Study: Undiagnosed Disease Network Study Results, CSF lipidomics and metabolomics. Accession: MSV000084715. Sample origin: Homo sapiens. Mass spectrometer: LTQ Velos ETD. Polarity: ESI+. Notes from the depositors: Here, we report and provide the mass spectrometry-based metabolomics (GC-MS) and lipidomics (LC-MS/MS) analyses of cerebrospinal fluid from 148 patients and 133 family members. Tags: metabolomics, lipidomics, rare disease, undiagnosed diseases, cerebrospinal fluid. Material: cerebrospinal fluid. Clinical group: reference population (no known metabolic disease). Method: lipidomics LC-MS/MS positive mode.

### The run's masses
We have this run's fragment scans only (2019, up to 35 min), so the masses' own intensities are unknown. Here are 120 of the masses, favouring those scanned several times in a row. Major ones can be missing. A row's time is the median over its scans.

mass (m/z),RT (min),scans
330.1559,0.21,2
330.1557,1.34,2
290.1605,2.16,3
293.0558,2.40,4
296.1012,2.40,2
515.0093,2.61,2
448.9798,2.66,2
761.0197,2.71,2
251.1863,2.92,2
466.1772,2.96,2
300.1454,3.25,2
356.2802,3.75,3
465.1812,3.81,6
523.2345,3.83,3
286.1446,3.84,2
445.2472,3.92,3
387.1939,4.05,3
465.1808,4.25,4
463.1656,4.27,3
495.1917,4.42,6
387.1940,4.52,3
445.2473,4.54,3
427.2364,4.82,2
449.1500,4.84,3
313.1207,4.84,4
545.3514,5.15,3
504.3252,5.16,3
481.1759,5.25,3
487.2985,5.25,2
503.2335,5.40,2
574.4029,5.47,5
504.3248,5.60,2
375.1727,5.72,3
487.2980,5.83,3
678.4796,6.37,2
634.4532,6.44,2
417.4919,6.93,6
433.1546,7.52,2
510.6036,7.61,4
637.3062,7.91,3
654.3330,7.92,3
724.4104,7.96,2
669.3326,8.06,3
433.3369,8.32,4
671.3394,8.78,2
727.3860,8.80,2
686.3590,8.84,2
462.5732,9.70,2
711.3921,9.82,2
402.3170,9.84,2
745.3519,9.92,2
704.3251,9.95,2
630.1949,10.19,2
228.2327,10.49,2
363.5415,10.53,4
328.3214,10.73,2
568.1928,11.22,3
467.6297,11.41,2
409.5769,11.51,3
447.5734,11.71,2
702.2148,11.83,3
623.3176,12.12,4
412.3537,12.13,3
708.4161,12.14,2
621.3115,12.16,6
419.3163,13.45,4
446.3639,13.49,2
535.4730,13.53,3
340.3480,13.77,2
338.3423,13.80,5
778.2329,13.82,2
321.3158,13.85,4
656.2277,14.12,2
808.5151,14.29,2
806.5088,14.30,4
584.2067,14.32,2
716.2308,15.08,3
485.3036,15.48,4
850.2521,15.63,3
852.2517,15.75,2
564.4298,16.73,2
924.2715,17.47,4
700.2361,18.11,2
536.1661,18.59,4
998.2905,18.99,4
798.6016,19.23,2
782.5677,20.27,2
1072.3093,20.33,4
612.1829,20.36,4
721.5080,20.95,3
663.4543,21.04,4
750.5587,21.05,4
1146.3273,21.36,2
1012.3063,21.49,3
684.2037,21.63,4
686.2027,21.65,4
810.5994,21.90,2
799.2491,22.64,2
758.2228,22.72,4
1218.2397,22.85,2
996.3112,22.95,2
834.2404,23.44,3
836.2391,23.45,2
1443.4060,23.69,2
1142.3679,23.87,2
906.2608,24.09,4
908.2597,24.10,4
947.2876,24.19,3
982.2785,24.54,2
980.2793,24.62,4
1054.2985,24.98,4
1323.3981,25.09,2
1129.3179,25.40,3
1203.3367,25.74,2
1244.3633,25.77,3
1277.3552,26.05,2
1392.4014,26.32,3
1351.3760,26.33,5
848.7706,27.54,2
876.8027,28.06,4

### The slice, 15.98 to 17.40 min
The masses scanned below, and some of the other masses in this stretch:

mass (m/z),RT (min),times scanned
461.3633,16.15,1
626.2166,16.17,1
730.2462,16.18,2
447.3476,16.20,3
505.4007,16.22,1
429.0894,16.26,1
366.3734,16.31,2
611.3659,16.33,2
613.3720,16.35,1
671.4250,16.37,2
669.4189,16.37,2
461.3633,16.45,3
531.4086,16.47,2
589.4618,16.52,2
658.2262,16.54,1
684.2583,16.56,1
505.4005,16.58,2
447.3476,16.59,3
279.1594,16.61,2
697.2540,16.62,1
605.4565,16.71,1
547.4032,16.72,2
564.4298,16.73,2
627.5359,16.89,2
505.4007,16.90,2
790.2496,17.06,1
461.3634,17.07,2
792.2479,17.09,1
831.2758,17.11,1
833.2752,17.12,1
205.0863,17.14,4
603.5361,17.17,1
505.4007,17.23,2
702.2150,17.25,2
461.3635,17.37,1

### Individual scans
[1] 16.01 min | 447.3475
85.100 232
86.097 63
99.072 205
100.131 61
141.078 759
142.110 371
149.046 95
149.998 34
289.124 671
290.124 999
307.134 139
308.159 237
Best ion formula, uncertain: C28H47O4+. A better scan would help confirm this. Much of the strong signal is not assigned to this ion.

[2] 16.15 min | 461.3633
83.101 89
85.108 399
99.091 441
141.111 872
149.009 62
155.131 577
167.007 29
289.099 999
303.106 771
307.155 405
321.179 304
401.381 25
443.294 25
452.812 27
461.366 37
The ion is C29H49O4+. A better scan would help confirm this. Much of the strong signal is not assigned to this ion.

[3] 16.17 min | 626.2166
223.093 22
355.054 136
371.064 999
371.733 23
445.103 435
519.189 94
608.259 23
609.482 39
Likely siloxane background ion. A better scan would help confirm this.

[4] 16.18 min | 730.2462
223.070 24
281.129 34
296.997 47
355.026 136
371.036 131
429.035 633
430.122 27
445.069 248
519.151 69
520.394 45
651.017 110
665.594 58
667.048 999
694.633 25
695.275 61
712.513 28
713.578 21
Likely siloxane background ion. A better scan would help confirm this.

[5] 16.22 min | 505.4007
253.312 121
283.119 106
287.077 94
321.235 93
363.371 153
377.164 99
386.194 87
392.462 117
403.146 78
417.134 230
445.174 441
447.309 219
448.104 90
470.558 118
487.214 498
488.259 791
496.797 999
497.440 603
Best ion formula, uncertain: C30H53N2O4+. A better scan would help confirm this. Much of the strong signal is not assigned to this ion.

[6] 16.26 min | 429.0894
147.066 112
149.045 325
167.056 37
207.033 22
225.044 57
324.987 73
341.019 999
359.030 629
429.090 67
Likely siloxane background ion.

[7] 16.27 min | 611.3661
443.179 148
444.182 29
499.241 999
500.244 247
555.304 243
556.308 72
Best ion formula, uncertain: C40H52O3P+. Class: Benzene and substituted derivatives.
Chance of each structure for C40H51O3P [M+H]+:
CC(C)(C)c1ccc(OP(Oc2ccc(-c3ccccc3)cc2)Oc2ccc(C(C)(C)C)cc2C(C)(C)C)c(C(C)(C)C)c1 (in silico) (0.10)
something else (0.90)
Peak formulas, by exact mass:
443.179: C28H28O3P+
499.241: C32H36O3P+
555.304: C36H44O3P+ loss of C4H8

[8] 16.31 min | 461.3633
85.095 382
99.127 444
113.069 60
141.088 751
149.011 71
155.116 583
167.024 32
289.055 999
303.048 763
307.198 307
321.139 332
The ion is C29H49O4+. A better scan would help confirm this. Much of the strong signal is not assigned to this ion.

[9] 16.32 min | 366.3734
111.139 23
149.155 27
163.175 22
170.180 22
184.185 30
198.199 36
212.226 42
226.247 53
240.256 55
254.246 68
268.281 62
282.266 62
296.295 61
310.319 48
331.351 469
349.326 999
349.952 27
Best ion formula, uncertain: C24H48NO+. A better scan would help confirm this. Much of the strong signal is not assigned to this ion.

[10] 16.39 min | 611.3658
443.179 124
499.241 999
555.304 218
Best ion formula, uncertain: C40H52O3P+. Class: Benzene and substituted derivatives.
Chance of each structure for C40H51O3P [M+H]+:
CC(C)(C)c1ccc(OP(Oc2ccc(-c3ccccc3)cc2)Oc2ccc(C(C)(C)C)cc2C(C)(C)C)c(C(C)(C)C)c1 (in silico) (0.10)
something else (0.90)
Peak formulas, by exact mass:
443.179: C28H28O3P+
499.241: C32H36O3P+
555.304: C36H44O3P+ loss of C4H8

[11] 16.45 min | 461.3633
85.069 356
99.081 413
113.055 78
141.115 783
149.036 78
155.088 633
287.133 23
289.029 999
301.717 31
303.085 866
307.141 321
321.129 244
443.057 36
Best ion formula, uncertain: C29H49O4+. A better scan would help confirm this. Much of the strong signal is not assigned to this ion.

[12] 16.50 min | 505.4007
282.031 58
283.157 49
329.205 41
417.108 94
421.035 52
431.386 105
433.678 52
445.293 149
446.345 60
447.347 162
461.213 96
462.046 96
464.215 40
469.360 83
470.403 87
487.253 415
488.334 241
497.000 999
Best ion formula, uncertain: C30H53N2O4+. A better scan would help confirm this. Much of the strong signal is not assigned to this ion.

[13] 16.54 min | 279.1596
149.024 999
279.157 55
Ion C16H23O4+, likely [M+H]+ of C16H22O4; structure open. Class: Benzene and substituted derivatives.
Chance of each structure for C16H22O4 [M+H]+:
Dibutyl phthalate, CCCCOC(=O)c1ccccc1C(=O)OCCCC (0.30)
Diisobutyl phthalate, CC(C)COC(=O)c1ccccc1C(=O)OCC(C)C (0.07)
Octyl hydrogen phthalate, CCCCCCCCOC(=O)c1ccccc1C(=O)O (0.06)
something else (0.57)
Peak formulas, by exact mass:
149.024: C8H5O3+
279.157: C16H23O4+ precursor

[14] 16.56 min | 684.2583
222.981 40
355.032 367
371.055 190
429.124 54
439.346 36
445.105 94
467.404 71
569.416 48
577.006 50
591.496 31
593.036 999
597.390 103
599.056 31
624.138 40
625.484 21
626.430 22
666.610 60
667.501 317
Likely siloxane background ion. A better scan would help confirm this.

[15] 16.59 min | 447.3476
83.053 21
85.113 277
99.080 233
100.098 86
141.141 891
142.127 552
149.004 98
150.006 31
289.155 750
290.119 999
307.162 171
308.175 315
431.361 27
Best ion formula, uncertain: C28H47O4+. Much of the strong signal is not assigned to this ion.

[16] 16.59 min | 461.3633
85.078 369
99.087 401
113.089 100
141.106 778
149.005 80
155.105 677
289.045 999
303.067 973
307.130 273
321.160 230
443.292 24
Best ion formula, uncertain: C29H49O4+. A better scan would help confirm this. Much of the strong signal is not assigned to this ion.

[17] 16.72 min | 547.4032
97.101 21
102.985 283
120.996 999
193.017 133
Best ion formula, uncertain: C30H59O6S+.
Peak formulas, by exact mass:
102.985: C3H3O2S+
120.996: C3H5O3S+
193.017: C6H9O5S+

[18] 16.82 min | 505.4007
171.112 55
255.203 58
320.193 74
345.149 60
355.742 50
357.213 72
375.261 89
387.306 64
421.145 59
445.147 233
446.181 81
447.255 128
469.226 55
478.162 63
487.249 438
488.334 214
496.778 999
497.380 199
Best ion formula, uncertain: C30H53N2O4+. A better scan would help confirm this. Much of the strong signal is not assigned to this ion.

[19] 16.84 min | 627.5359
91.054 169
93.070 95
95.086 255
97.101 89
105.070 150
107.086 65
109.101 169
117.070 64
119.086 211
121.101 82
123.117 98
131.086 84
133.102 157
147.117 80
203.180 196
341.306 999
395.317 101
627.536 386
Best ion formula, uncertain: C41H71O4+.
Peak formulas, by exact mass:
91.054: C7H7+
93.070: C7H9+
95.086: C7H11+
97.101: C7H13+
105.070: C8H9+
107.086: C8H11+
109.101: C8H13+
117.070: C9H9+
119.086: C9H11+
121.101: C9H13+
123.117: C9H15+
131.086: C10H11+
133.102: C10H13+
147.117: C11H15+
203.180: C15H23+
341.306: C21H41O3+
395.317: C24H43O4+
627.536: C41H71O4+ precursor

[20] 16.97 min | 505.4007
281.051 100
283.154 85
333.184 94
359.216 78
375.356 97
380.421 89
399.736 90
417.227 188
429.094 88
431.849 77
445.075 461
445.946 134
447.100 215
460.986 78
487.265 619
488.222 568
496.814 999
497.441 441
Best ion formula, uncertain: C30H53N2O4+. A better scan would help confirm this. Much of the strong signal is not assigned to this ion.

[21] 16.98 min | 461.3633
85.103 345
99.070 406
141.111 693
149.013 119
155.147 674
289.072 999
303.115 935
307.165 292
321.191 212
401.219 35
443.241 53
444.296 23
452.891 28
The ion is C29H49O4+. A better scan would help confirm this. Much of the strong signal is not assigned to this ion.

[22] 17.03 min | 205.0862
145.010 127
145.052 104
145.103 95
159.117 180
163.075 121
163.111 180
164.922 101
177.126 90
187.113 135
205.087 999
Best ion formula, uncertain: C12H13O3+. A better scan would help confirm this.

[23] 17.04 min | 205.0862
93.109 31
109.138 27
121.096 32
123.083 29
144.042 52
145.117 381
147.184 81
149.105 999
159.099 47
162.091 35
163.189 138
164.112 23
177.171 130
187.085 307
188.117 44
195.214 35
Best ion formula, uncertain: C12H13O3+. A better scan would help confirm this. Much of the strong signal is not assigned to this ion.

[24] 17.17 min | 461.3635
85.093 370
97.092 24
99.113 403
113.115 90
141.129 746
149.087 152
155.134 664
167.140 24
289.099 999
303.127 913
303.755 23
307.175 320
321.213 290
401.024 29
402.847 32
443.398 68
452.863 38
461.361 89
Best ion formula, uncertain: C29H49O4+. A better scan would help confirm this. Much of the strong signal is not assigned to this ion.

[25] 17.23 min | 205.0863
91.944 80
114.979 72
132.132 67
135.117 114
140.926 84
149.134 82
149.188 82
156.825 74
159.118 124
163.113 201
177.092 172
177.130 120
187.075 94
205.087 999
Best ion formula, uncertain: C12H13O3+.

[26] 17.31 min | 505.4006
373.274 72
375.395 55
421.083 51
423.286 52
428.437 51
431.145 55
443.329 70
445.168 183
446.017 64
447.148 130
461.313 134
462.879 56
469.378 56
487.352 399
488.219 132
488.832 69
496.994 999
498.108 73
Best ion formula, uncertain: C30H53N2O4+. A better scan would help confirm this. Much of the strong signal is not assigned to this ion.

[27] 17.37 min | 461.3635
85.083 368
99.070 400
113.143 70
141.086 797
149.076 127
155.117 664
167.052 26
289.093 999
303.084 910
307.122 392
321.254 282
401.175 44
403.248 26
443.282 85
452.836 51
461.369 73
Best ion formula, uncertain: C29H49O4+. A better scan would help confirm this. Much of the strong signal is not assigned to this ion.

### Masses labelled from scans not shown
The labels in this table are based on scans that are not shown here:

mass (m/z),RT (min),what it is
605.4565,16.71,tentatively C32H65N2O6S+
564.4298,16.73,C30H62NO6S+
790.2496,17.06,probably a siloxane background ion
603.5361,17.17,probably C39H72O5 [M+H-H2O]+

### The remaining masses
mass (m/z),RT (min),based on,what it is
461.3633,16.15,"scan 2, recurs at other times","probably C29H49O4+ (the spectrum may be mixed) (perhaps background, or a peak's tail)"
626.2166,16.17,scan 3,probably a siloxane background ion
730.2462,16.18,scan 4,probably a siloxane background ion
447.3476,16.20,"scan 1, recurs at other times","tentatively C28H47O4+ (the spectrum may be mixed) (perhaps background, or a peak's tail)"
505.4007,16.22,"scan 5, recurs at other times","tentatively C30H53N2O4+ (the spectrum may be mixed) (perhaps background, or a peak's tail)"
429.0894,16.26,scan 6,probably a siloxane background ion
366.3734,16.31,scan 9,tentatively C24H48NO+ (the spectrum may be mixed)
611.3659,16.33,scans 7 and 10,tentatively C40H52O3P+
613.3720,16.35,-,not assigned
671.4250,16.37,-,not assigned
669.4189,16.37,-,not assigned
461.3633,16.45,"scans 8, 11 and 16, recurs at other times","probably C29H49O4+ (the spectrum may be mixed) (perhaps background, or a peak's tail)"
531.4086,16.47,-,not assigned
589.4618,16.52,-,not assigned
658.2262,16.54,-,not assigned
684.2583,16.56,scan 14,probably a siloxane background ion
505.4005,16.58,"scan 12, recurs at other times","tentatively C30H53N2O4+ (the spectrum may be mixed) (perhaps background, or a peak's tail)"
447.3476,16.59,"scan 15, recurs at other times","tentatively C28H47O4+ (the spectrum may be mixed) (perhaps background, or a peak's tail)"
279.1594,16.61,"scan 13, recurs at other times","probably C16H22O4 [M+H]+ (perhaps background, or a peak's tail)"
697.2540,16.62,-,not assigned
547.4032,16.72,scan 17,tentatively C30H59O6S+
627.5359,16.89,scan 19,tentatively C41H71O4+
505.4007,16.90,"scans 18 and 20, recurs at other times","tentatively C30H53N2O4+ (the spectrum may be mixed) (perhaps background, or a peak's tail)"
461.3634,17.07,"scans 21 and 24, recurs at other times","probably C29H49O4+ (the spectrum may be mixed) (perhaps background, or a peak's tail)"
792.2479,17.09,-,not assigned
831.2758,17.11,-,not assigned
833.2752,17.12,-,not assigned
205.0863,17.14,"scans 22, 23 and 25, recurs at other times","tentatively C12H13O3+ (perhaps background, or a peak's tail)"
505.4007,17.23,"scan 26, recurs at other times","tentatively C30H53N2O4+ (the spectrum may be mixed) (perhaps background, or a peak's tail)"
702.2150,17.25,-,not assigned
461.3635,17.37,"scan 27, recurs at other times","tentatively C29H49O4+ (the spectrum may be mixed) (perhaps background, or a peak's tail)"